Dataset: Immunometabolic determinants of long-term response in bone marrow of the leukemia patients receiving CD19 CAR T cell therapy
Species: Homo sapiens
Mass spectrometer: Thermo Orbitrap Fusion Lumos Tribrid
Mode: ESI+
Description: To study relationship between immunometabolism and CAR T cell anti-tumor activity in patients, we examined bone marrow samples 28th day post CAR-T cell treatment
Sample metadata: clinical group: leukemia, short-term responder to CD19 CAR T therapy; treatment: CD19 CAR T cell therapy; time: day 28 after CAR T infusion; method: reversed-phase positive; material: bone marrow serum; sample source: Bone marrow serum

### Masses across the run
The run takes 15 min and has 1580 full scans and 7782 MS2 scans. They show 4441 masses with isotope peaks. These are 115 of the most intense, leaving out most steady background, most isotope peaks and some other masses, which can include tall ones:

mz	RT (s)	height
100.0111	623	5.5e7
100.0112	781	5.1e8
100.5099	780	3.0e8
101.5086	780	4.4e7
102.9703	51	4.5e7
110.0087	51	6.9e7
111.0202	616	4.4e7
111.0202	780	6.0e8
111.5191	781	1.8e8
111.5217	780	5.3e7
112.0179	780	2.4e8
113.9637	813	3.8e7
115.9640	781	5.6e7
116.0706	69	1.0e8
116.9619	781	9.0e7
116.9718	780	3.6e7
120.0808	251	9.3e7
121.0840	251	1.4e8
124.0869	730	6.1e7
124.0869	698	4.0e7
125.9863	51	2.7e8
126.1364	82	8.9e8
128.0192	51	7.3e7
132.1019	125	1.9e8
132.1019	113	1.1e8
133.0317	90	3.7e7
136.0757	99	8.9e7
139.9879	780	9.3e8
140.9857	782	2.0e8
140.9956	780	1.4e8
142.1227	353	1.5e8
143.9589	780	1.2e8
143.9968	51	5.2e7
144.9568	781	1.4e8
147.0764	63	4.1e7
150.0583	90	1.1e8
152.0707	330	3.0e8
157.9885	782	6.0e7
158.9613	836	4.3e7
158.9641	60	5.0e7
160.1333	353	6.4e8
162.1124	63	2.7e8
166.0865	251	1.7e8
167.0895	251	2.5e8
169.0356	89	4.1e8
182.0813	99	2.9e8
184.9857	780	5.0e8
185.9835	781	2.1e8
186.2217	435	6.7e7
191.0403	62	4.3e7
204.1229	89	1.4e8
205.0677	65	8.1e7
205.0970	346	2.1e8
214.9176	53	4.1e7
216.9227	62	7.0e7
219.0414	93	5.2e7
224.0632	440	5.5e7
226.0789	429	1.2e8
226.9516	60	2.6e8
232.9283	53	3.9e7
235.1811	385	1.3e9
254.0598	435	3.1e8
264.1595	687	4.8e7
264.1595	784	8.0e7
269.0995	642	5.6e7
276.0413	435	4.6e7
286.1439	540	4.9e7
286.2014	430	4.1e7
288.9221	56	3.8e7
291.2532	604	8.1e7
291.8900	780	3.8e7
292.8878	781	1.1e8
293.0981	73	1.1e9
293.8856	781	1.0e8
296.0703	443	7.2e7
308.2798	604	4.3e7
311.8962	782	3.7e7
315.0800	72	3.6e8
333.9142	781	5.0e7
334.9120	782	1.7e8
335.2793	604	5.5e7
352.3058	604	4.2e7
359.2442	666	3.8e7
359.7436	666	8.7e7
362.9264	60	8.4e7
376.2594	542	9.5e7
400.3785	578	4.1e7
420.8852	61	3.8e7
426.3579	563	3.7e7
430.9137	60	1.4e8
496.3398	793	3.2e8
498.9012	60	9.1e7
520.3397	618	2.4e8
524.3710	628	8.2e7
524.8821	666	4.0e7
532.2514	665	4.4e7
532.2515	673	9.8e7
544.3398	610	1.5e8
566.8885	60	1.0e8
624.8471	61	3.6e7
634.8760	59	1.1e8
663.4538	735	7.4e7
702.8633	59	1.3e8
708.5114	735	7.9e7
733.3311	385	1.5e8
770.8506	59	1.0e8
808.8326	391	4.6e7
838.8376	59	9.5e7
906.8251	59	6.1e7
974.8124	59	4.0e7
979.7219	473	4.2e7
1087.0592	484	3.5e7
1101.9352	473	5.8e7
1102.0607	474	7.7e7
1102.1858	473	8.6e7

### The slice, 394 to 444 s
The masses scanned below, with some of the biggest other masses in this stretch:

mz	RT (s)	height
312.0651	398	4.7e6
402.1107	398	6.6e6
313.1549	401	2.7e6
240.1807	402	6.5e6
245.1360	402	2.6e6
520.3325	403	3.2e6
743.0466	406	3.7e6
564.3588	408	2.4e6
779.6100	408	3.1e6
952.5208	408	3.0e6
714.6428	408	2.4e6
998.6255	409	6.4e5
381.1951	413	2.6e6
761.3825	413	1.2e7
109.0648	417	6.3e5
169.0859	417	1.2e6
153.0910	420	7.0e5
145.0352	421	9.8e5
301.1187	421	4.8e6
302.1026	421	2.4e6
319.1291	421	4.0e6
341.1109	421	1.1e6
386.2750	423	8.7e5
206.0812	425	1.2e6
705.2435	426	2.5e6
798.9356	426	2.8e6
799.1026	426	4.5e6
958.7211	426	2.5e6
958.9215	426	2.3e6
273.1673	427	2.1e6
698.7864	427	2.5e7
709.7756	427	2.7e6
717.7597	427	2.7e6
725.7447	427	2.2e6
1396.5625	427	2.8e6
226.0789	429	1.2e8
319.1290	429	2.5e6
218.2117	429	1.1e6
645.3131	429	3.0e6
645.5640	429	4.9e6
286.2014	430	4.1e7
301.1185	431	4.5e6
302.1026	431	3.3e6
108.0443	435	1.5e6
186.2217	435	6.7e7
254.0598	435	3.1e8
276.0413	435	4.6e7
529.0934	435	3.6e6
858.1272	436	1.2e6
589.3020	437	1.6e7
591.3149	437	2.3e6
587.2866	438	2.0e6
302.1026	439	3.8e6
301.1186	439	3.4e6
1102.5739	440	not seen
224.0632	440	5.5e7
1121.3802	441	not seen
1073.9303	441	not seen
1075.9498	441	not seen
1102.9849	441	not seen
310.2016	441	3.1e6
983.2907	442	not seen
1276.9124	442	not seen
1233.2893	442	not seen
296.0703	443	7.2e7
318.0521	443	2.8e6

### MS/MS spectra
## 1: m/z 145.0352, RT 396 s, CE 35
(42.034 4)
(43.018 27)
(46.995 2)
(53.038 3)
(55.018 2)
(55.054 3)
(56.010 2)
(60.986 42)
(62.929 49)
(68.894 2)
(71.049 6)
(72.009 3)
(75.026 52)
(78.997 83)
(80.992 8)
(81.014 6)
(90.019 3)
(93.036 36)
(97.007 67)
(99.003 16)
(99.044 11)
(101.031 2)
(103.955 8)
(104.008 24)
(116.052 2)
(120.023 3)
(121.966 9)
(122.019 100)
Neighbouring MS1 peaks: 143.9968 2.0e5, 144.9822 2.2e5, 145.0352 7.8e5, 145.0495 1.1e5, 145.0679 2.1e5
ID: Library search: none. No formula scored well. By mass alone: 99.044 C5H7O2+, 71.049 C4H7O+, 43.018 C2H3O+.

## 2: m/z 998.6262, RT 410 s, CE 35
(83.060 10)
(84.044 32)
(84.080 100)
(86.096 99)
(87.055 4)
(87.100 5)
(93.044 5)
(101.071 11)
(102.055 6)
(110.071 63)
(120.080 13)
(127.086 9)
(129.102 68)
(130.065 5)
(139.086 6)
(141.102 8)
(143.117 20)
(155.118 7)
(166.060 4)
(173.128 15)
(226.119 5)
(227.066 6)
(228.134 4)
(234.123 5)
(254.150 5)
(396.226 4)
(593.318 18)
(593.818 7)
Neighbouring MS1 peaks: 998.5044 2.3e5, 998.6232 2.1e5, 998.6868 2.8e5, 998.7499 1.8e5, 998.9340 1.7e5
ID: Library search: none. No formula scored well. By mass alone: 173.128 C8H17N2O2+, 155.118 C8H15N2O+, 143.117 C7H15N2O+, 141.102 C7H13N2O+, 139.086 C7H11N2O+, 130.065 C9H8N+, 129.102 C6H13N2O+, 127.086 C6H11N2O+, 120.080 C8H10N+, 110.071 C5H8N3+, 102.055 C4H8NO2+, 101.071 C4H9N2O+, 86.096 C5H12N+, 84.080 C5H10N+, 84.044 C4H6NO+, 83.060 C4H7N2+. Possible markers: 110.071 (histidine immonium), 86.096 (leucine or isoleucine immonium), 84.080 (lysine or pipecolate immonium). The spectrum may be mixed.

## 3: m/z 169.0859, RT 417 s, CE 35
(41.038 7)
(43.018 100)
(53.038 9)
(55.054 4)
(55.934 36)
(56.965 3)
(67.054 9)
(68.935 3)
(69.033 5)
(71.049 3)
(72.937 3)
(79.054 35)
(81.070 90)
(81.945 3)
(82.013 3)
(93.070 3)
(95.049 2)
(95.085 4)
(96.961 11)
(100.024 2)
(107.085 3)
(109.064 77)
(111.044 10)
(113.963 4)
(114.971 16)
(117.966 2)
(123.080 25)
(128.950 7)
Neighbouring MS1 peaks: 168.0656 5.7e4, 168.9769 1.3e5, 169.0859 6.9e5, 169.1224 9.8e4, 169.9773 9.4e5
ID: The ion is C9H13O3+.
Chance of each structure for C9H12O3 [M+H]+:
  0.18 3-methyl-2-(3-oxobutyl)-2H-furan-5-one, CC(=O)CCC1OC(=O)C=C1C
  0.06 CC(=O)CCC1=C(C)COC1=O (in silico)
  0.05 3,5-dimethyl-5-(2-oxopropyl)furan-2-one, CC(=O)CC1(C)C=C(C)C(=O)O1
  0.71 something else
Annotated peaks:
  41.038 = C3H5+ loss of C6H8O3
  43.018 = C2H3O+ loss of C7H10O2
  53.038 = C4H5+ loss of C5H8O3
  67.054 = C5H7+ loss of C4H6O3
  69.033 = C4H5O+ loss of C5H8O2
  79.054 = C6H7+ loss of C3H6O3
  81.070 = C6H9+ loss of C3H4O3
  95.085 = C7H11+ loss of C2H2O3
  109.064 = C7H9O+ loss of C2H4O2
  111.044 = C6H7O2+ loss of C3H6O
  123.080 = C8H11O+ loss of CH2O2

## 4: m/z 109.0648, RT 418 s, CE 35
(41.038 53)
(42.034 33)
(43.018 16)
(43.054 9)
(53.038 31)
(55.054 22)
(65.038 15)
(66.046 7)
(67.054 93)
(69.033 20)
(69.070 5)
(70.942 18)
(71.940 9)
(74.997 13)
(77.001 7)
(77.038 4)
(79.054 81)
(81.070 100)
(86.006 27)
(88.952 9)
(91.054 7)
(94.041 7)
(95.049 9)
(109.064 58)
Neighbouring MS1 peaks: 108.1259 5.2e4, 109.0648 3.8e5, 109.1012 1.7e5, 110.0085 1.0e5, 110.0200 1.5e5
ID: C7H9O+; most likely C7H8O as [M+H]+. No structure assigned.
Annotated peaks:
  41.038 = C3H5+ loss of C4H4O
  43.018 = C2H3O+ loss of C5H6
  43.054 = C3H7+ loss of C4H2O
  53.038 = C4H5+ loss of C3H4O
  55.054 = C4H7+ loss of C3H2O
  65.038 = C5H5+ loss of C2H4O
  67.054 = C5H7+ loss of C2H2O
  69.033 = C4H5O+ loss of C3H4
  77.038 = C6H5+ loss of CH4O
  79.054 = C6H7+ loss of CH2O
  81.070 = C6H9+ loss of CO
  91.054 = C7H7+ loss of H2O
  95.049 = C6H7O+ loss of CH2
  109.064 = C7H9O+ (precursor)

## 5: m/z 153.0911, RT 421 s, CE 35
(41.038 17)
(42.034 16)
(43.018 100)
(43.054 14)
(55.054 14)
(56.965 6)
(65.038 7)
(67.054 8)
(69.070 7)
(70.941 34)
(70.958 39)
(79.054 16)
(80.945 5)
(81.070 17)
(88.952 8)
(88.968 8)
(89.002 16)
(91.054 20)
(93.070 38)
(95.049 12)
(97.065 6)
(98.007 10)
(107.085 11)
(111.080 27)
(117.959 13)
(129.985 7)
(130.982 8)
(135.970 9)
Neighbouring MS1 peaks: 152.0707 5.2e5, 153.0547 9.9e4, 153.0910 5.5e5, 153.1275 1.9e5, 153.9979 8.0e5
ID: The ion is C9H13O2+.
Annotated peaks:
  41.038 = C3H5+ loss of C6H8O2
  43.018 = C2H3O+ loss of C7H10O
  43.054 = C3H7+ loss of C6H6O2
  55.054 = C4H7+ loss of C5H6O2
  65.038 = C5H5+ loss of C4H8O2
  67.054 = C5H7+ loss of C4H6O2
  69.070 = C5H9+ loss of C4H4O2
  79.054 = C6H7+ loss of C3H6O2
  81.070 = C6H9+ loss of C3H4O2
  91.054 = C7H7+ loss of C2H6O2
  93.070 = C7H9+ loss of C2H4O2
  95.049 = C6H7O+ loss of C3H6O
  97.065 = C6H9O+ loss of C3H4O
  107.085 = C8H11+ loss of CH2O2
  111.080 = C7H11O+ loss of C2H2O

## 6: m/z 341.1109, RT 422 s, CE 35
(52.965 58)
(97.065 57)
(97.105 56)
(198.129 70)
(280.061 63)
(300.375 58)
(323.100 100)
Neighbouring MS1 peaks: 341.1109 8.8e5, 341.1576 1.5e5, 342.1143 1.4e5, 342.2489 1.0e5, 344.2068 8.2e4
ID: The ion is C16H18N2NaO5+. Another ion of the same compound would help confirm this. Some main peaks are unassigned, so the spectrum may be mixed.

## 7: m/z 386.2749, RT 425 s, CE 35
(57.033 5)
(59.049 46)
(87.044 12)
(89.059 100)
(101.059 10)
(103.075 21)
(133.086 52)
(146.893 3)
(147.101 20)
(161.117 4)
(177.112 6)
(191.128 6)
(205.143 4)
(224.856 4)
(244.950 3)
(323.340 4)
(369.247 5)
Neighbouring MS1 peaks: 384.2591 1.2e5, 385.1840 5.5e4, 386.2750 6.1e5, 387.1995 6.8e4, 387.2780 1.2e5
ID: C17H40NO8+; most likely C17H36O8 as [M+NH4]+. No structure assigned.
Annotated peaks:
  57.033 = C3H5O+
  59.049 = C3H7O+
  87.044 = C4H7O2+
  89.059 = C4H9O2+
  101.059 = C5H9O2+
  103.075 = C5H11O2+
  133.086 = C6H13O3+
  147.101 = C7H15O3+
  177.112 = C8H17O4+
  191.128 = C9H19O4+
  369.247 = C17H37O8+ loss of NH3

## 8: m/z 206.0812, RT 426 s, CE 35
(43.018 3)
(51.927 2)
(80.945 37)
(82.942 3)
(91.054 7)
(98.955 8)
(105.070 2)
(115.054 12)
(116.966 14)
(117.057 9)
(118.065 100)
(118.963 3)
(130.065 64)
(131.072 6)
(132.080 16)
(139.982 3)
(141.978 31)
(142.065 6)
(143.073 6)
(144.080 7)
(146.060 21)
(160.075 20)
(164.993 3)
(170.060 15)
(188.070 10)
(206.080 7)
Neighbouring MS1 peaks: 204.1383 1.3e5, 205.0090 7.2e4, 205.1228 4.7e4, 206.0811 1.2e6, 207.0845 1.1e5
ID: Tentatively Indolelactic acid, O=C(O)C(O)Cc1c[nH]c2ccccc12 or a related isomer (C11H11NO3, [M+H]+).
Chance of each structure for C11H11NO3 [M+H]+:
  0.29 Indolelactic acid, O=C(O)C(O)Cc1c[nH]c2ccccc12
  0.71 something else
Annotated peaks:
  91.054 = C7H7+ loss of C4H5NO3
  115.054 = C9H7+ loss of C2H5NO3
  118.065 = C8H8N+ loss of C3H4O3
  130.065 = C9H8N+ loss of C2H4O3
  132.080 = C9H10N+ loss of C2H2O3
  142.065 = C10H8N+ loss of CH2O2 + H2O
  144.080 = C10H10N+ loss of CH2O3
  146.060 = C9H8NO+ loss of C2H4O2
  160.075 = C10H10NO+ loss of CH2O2
  170.060 = C11H8NO+ loss of 2 H2O
  188.070 = C11H10NO2+ loss of H2O
  206.080 = C11H12NO3+ (precursor)

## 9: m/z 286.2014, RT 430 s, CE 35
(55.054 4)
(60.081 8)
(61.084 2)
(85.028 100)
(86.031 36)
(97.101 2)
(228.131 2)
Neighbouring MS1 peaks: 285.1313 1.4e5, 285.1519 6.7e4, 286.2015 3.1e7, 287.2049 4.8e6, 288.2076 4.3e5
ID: [M+H]+ of CAR 8:1, C15H27NO4 (rule-based lipid annotation).
Annotated peaks:
  60.081 = C3H10N+
  85.028 = C4H5O2+

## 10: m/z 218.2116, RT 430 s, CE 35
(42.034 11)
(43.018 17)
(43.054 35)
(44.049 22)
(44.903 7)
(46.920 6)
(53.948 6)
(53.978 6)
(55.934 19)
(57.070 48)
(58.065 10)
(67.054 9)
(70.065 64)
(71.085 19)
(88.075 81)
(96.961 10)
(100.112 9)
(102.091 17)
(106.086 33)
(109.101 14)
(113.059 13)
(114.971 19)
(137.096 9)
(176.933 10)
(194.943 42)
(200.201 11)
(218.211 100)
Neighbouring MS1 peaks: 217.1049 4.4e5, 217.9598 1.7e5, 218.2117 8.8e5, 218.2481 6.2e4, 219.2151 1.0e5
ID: The ion is C12H28NO2+.
Annotated peaks:
  43.018 = C2H3O+
  43.054 = C3H7+ loss of C9H21NO2
  57.070 = C4H9+ loss of C8H19NO2
  67.054 = C5H7+
  71.085 = C5H11+ loss of C7H17NO2
  109.101 = C8H13+
  200.201 = C12H26NO+ loss of H2O
  218.211 = C12H28NO2+ (precursor)

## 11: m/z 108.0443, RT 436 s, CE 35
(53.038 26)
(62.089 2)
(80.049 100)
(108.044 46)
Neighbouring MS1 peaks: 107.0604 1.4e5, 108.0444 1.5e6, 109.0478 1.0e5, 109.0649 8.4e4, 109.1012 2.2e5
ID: The ion is C6H6NO+. Possibly formed in the source.
Annotated peaks:
  53.038 = C4H5+ loss of C2HNO
  80.049 = C5H6N+ loss of CO
  108.044 = C6H6NO+ (precursor)

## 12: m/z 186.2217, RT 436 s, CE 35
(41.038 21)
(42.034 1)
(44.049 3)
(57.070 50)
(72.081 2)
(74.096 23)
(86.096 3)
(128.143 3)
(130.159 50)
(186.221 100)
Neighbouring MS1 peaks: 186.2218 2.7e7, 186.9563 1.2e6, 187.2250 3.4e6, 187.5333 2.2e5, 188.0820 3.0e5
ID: Neutral formula C12H27N ([M+H]+); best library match Tributylamine, SMILES CCCCN(CCCC)CCCC.
Annotated peaks:
  57.070 = C4H9+ (*CCCC)
  72.081 = C4H10N+ loss of C8H18
  74.096 = C4H12N+ loss of C8H16
  86.096 = C5H12N+ loss of C7H16
  128.143 = C8H18N+ (*N(CCCC)CCCC)
  130.159 = C8H20N+ (*N(CCCC)CCCC)
  186.221 = C12H28N+ (precursor)

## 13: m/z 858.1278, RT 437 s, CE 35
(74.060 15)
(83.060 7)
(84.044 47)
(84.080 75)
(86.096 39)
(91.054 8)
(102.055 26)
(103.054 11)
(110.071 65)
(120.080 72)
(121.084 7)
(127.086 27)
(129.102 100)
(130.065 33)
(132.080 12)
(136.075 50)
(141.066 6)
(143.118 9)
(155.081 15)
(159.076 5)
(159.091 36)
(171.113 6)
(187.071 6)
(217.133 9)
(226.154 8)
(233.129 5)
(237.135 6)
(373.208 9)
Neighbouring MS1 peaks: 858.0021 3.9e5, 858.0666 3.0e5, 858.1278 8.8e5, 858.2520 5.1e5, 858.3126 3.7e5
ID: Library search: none. No formula scored well. By mass alone: 171.113 C8H15N2O2+, 159.091 C10H11N2+, 159.076 C6H11N2O3+, 155.081 C7H11N2O2+, 143.118 C7H15N2O+, 141.066 C6H9N2O2+, 136.075 C8H10NO+, 132.080 C9H10N+, 130.065 C9H8N+, 129.102 C6H13N2O+, 127.086 C6H11N2O+, 120.080 C8H10N+, 110.071 C5H8N3+, 103.054 C8H7+, 102.055 C4H8NO2+, 91.054 C7H7+, 86.096 C5H12N+, 84.080 C5H10N+, 84.044 C4H6NO+, 83.060 C4H7N2+, 74.060 C3H8NO+. Possible markers: 159.091 (tryptophan immonium), 136.075 (tyrosine immonium), 130.065 (indole methylene). The spectrum may be mixed.

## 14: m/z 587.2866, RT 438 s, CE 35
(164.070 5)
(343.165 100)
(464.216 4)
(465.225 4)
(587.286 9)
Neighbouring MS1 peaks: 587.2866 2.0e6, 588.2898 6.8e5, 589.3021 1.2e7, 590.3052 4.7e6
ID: C33H39N4O6+; most likely C33H38N4O6 as [M+H]+. No structure assigned.
Chance of each structure for C33H38N4O6 [M+H]+:
  0.13 C=CC1=C(C)C(Cc2[nH]c(C=C3N=C(CC4NC(=O)C(C)=C4C=C)C(C)=C3CCC(=O)O)c(CCC(=O)O)c2C)NC1=O (in silico)
  0.87 something else
Annotated peaks:
  164.070 = C9H10NO2+
  343.165 = C19H23N2O4+
  465.225 = C28H33O6+ loss of C5H6N4
  587.286 = C33H39N4O6+ (precursor)

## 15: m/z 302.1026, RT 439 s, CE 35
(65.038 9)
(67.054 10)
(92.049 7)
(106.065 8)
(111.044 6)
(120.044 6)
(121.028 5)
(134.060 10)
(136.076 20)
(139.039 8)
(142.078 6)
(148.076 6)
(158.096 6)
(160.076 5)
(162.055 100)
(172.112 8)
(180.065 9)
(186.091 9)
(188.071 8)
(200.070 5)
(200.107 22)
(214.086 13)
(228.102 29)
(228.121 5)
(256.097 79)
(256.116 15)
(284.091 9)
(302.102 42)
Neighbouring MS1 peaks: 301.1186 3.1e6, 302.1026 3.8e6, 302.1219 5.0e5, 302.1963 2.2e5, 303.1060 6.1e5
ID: C16H16NO5+; most likely C16H15NO5 as [M+H]+. No structure assigned.
Annotated peaks:
  65.038 = C5H5+
  67.054 = C5H7+
  92.049 = C6H6N+
  106.065 = C7H8N+ loss of C9H8O5
  111.044 = C6H7O2+ loss of C10H9NO3
  120.044 = C7H6NO+ loss of C9H10O4
  121.028 = C7H5O2+ loss of C9H11NO3
  134.060 = C8H8NO+ loss of C8H8O4
  136.076 = C8H10NO+ loss of C8H6O4
  139.039 = C7H7O3+ loss of C9H9NO2
  148.076 = C9H10NO+ loss of C7H6O4
  158.096 = C11H12N+ loss of C5H4O5
  160.076 = C10H10NO+ loss of C6H6O4
  162.055 = C9H8NO2+ loss of C7H8O3
  172.112 = C12H14N+ loss of C4H2O5
  180.065 = C9H10NO3+ loss of C7H6O2
  186.091 = C12H12NO+ loss of C4H4O4
  188.071 = C11H10NO2+ loss of C5H6O3
  200.070 = C12H10NO2+ loss of C4H6O3
  200.107 = C13H14NO+ loss of C3H2O4
  214.086 = C13H12NO2+ loss of C3H4O3
  228.102 = C14H14NO2+ loss of C2H2O3
  256.097 = C15H14NO3+ loss of CH2O2
  284.091 = C16H14NO4+ loss of H2O
  302.102 = C16H16NO5+ (precursor)

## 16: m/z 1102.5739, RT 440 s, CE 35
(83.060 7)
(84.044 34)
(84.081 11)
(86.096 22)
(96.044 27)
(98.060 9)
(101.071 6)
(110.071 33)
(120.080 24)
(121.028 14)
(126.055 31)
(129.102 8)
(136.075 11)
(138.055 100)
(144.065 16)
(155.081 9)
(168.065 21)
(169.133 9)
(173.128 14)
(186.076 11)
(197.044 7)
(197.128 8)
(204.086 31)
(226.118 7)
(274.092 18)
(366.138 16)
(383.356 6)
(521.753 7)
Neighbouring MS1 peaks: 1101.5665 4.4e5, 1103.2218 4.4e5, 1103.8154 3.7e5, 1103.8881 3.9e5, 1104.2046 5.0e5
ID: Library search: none. No formula scored well. By mass alone: 173.128 C8H17N2O2+, 169.133 C9H17N2O+, 168.065 C8H10NO3+, 155.081 C7H11N2O2+, 144.065 C6H10NO3+, 138.055 C7H8NO2+, 136.075 C8H10NO+, 129.102 C6H13N2O+, 126.055 C6H8NO2+, 120.080 C8H10N+, 110.071 C5H8N3+, 101.071 C4H9N2O+, 98.060 C5H8NO+, 96.044 C5H6NO+, 86.096 C5H12N+, 84.081 C5H10N+, 84.044 C4H6NO+, 83.060 C4H7N2+. Possible markers: 120.080 (phenylalanine immonium), 110.071 (histidine immonium), 86.096 (leucine or isoleucine immonium).

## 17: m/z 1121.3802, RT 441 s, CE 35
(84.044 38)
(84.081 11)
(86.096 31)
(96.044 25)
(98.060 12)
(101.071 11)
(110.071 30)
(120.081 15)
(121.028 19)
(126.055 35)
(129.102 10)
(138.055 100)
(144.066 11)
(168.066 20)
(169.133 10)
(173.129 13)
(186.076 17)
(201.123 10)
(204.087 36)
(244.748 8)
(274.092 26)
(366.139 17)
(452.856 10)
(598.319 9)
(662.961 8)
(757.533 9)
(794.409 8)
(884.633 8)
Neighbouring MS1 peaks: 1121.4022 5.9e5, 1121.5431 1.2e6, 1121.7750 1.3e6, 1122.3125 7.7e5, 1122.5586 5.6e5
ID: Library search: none. No formula scored well. By mass alone: 169.133 C9H17N2O+, 138.055 C7H8NO2+, 129.102 C6H13N2O+, 126.055 C6H8NO2+, 120.081 C8H10N+, 110.071 C5H8N3+, 101.071 C4H9N2O+, 98.060 C5H8NO+, 96.044 C5H6NO+, 86.096 C5H12N+, 84.081 C5H10N+, 84.044 C4H6NO+. Possible markers: 110.071 (histidine immonium), 86.096 (leucine or isoleucine immonium), 84.044 (glutamate or glutamine fragment).

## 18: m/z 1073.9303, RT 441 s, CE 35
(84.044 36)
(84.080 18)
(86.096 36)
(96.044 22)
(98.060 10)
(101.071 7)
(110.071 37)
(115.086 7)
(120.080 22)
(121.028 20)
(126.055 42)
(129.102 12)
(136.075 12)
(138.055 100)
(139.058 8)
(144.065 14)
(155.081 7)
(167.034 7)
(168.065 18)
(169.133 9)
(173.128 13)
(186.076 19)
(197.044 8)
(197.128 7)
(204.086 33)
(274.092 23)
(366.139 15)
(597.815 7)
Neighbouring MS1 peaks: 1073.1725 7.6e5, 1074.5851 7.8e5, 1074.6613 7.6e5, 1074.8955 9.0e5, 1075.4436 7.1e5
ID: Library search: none. No formula scored well. By mass alone: 173.128 C8H17N2O2+, 169.133 C9H17N2O+, 168.065 C8H10NO3+, 155.081 C7H11N2O2+, 144.065 C6H10NO3+, 138.055 C7H8NO2+, 136.075 C8H10NO+, 129.102 C6H13N2O+, 126.055 C6H8NO2+, 120.080 C8H10N+, 115.086 C5H11N2O+, 110.071 C5H8N3+, 101.071 C4H9N2O+, 98.060 C5H8NO+, 96.044 C5H6NO+, 86.096 C5H12N+, 84.080 C5H10N+, 84.044 C4H6NO+. Possible markers: 120.080 (phenylalanine immonium), 110.071 (histidine immonium), 86.096 (leucine or isoleucine immonium).

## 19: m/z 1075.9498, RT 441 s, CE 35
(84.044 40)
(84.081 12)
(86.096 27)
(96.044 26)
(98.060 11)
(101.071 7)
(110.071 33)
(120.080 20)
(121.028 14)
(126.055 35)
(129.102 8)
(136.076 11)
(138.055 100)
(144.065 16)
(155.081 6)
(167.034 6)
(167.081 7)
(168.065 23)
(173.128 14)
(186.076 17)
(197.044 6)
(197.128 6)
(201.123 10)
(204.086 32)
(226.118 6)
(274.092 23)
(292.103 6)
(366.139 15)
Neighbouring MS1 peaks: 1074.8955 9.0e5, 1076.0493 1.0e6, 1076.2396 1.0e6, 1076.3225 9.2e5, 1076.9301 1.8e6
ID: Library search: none. No formula scored well. By mass alone: 173.128 C8H17N2O2+, 168.065 C8H10NO3+, 167.081 C8H11N2O2+, 155.081 C7H11N2O2+, 144.065 C6H10NO3+, 138.055 C7H8NO2+, 136.076 C8H10NO+, 129.102 C6H13N2O+, 126.055 C6H8NO2+, 120.080 C8H10N+, 110.071 C5H8N3+, 101.071 C4H9N2O+, 98.060 C5H8NO+, 96.044 C5H6NO+, 86.096 C5H12N+, 84.081 C5H10N+, 84.044 C4H6NO+. Possible markers: 120.080 (phenylalanine immonium), 110.071 (histidine immonium), 86.096 (leucine or isoleucine immonium).

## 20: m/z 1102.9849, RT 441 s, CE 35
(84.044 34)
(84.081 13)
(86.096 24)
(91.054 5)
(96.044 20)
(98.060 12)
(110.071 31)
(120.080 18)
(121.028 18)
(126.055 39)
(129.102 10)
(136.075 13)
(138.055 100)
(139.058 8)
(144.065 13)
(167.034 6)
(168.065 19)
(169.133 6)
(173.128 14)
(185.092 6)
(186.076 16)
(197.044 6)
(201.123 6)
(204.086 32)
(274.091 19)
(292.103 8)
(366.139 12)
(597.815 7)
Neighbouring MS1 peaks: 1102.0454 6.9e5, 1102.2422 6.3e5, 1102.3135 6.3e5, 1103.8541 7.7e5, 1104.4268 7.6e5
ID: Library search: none. No formula scored well. By mass alone: 173.128 C8H17N2O2+, 169.133 C9H17N2O+, 168.065 C8H10NO3+, 144.065 C6H10NO3+, 138.055 C7H8NO2+, 136.075 C8H10NO+, 129.102 C6H13N2O+, 126.055 C6H8NO2+, 120.080 C8H10N+, 110.071 C5H8N3+, 98.060 C5H8NO+, 96.044 C5H6NO+, 91.054 C7H7+, 86.096 C5H12N+, 84.081 C5H10N+, 84.044 C4H6NO+. Possible markers: 120.080 (phenylalanine immonium), 110.071 (histidine immonium), 86.096 (leucine or isoleucine immonium).

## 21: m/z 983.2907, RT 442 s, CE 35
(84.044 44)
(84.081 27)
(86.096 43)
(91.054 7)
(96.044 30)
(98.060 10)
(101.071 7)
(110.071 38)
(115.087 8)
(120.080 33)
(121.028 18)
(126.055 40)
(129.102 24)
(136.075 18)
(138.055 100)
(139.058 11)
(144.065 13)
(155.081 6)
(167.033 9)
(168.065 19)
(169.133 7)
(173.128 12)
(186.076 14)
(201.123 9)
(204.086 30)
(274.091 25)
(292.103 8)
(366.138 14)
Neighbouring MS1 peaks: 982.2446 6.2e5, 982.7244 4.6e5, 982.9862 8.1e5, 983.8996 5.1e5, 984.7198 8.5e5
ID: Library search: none. No formula scored well. By mass alone: 173.128 C8H17N2O2+, 169.133 C9H17N2O+, 168.065 C8H10NO3+, 155.081 C7H11N2O2+, 144.065 C6H10NO3+, 138.055 C7H8NO2+, 136.075 C8H10NO+, 129.102 C6H13N2O+, 126.055 C6H8NO2+, 120.080 C8H10N+, 115.087 C5H11N2O+, 110.071 C5H8N3+, 101.071 C4H9N2O+, 98.060 C5H8NO+, 96.044 C5H6NO+, 91.054 C7H7+, 86.096 C5H12N+, 84.081 C5H10N+, 84.044 C4H6NO+. Possible markers: 136.075 (tyrosine immonium), 120.080 (phenylalanine immonium), 110.071 (histidine immonium).

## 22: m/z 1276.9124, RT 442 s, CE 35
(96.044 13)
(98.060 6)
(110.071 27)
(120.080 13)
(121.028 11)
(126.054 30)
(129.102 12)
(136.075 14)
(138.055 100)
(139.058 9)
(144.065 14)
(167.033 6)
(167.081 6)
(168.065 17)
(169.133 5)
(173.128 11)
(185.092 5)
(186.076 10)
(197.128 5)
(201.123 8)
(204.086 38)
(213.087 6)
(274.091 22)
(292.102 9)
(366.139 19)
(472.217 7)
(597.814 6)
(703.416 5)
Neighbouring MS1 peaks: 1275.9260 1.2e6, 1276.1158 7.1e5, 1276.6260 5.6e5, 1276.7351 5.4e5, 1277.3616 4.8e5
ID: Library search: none. No formula scored well. By mass alone: 173.128 C8H17N2O2+, 169.133 C9H17N2O+, 168.065 C8H10NO3+, 167.081 C8H11N2O2+, 144.065 C6H10NO3+, 138.055 C7H8NO2+, 136.075 C8H10NO+, 129.102 C6H13N2O+, 126.054 C6H8NO2+, 120.080 C8H10N+, 110.071 C5H8N3+, 98.060 C5H8NO+, 96.044 C5H6NO+. Possible markers: 110.071 (histidine immonium).

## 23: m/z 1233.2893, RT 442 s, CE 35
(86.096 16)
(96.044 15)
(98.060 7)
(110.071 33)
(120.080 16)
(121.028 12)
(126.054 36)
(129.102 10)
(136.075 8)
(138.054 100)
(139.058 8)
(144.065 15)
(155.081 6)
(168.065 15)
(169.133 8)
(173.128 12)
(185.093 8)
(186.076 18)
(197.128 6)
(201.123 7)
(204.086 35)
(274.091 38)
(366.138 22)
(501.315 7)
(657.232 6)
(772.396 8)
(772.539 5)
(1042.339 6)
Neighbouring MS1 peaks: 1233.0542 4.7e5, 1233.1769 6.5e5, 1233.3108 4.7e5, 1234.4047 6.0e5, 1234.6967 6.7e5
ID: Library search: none. No formula scored well. By mass alone: 173.128 C8H17N2O2+, 169.133 C9H17N2O+, 168.065 C8H10NO3+, 155.081 C7H11N2O2+, 144.065 C6H10NO3+, 138.054 C7H8NO2+, 136.075 C8H10NO+, 129.102 C6H13N2O+, 126.054 C6H8NO2+, 120.080 C8H10N+, 110.071 C5H8N3+, 98.060 C5H8NO+, 96.044 C5H6NO+, 86.096 C5H12N+. Possible markers: 120.080 (phenylalanine immonium), 110.071 (histidine immonium), 86.096 (leucine or isoleucine immonium).

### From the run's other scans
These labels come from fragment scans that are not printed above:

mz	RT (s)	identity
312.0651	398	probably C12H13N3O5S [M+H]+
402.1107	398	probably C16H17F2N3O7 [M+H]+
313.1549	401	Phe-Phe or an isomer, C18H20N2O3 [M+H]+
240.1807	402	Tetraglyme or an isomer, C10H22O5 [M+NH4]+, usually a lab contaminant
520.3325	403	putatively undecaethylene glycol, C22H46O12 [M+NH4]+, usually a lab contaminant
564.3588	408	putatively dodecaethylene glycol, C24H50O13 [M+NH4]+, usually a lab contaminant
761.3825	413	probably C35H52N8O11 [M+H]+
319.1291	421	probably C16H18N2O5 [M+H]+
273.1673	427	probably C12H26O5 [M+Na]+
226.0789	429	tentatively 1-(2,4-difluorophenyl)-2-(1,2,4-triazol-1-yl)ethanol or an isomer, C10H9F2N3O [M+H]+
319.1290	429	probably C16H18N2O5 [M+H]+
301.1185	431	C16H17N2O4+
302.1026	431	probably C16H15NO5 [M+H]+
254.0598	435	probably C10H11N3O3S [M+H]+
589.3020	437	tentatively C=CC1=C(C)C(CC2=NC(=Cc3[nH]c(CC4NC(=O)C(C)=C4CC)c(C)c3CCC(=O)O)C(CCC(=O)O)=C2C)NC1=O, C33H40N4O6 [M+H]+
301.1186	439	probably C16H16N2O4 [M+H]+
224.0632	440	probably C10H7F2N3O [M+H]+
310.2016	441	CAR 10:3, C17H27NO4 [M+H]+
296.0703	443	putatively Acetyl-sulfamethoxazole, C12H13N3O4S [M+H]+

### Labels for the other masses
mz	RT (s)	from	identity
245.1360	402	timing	probably [M+Na]+ of the molecule that gives 240.1807 (Tetraglyme or an isomer), usually a lab contaminant
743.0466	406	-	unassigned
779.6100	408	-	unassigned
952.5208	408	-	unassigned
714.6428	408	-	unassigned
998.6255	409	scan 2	unassigned
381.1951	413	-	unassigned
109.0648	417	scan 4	probably C7H8O [M+H]+
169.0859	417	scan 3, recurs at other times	C9H13O3+ (perhaps background, or a peak's tail)
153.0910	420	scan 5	C9H13O2+
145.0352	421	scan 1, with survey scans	probably an isotope peak of 143.0396
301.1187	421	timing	probably [M+H-H2O]+ of the molecule that gives 319.1291 (C16H18N2O5)
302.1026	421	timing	probably [M+H-NH3]+ of the molecule that gives 319.1291 (C16H18N2O5)
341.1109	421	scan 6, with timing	probably [M+Na]+ of the molecule that gives 319.1291 (C16H18N2O5)
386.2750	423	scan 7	probably C17H36O8 [M+NH4]+
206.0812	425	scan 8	tentatively Indolelactic acid or an isomer, C11H11NO3 [M+H]+
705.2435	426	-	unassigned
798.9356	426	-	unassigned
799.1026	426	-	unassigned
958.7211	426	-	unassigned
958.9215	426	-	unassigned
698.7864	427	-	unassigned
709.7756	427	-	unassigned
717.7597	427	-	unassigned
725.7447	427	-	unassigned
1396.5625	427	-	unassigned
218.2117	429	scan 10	C12H28NO2+
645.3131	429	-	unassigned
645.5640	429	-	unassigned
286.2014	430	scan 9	CAR 8:1, C15H27NO4 [M+H]+
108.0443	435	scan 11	C6H6NO+
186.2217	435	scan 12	putatively Tributylamine, C12H27N [M+H]+, usually a lab contaminant
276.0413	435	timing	probably [M+Na]+ of the molecule that gives 254.0598 (C10H11N3O3S)
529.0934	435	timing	probably [2M+Na]+ of the molecule that gives 254.0598 (C10H11N3O3S)
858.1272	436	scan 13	unassigned
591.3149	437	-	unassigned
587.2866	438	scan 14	probably C33H38N4O6 [M+H]+
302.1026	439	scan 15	probably C16H15NO5 [M+H]+
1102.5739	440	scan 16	unassigned
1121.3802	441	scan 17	unassigned
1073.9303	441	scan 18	unassigned
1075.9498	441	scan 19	unassigned
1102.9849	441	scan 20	unassigned
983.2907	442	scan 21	unassigned
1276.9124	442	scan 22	unassigned
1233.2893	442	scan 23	unassigned
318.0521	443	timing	probably [M+Na]+ of the molecule that gives 296.0703 (putatively Acetyl-sulfamethoxazole)

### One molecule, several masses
- At 402 s, 2 masses probably come from one molecule, Tetraglyme or an isomer (C10H22O5), usually a lab contaminant: 240.1807 [M+NH4]+ and 245.1360 [M+Na]+.
- At 421 s, 4 masses probably come from one molecule, C16H18N2O5: 319.1291 [M+H]+, 341.1109 [M+Na]+, 301.1187 [M+H-H2O]+ and 302.1026 [M+H-NH3]+.
- At 435 s, 3 masses probably come from one molecule, C10H11N3O3S: 254.0598 [M+H]+, 276.0413 [M+Na]+ and 529.0934 [2M+Na]+.
- At 443 s, 2 masses probably come from one molecule, putatively Acetyl-sulfamethoxazole (C12H13N3O4S): 296.0703 [M+H]+ and 318.0521 [M+Na]+.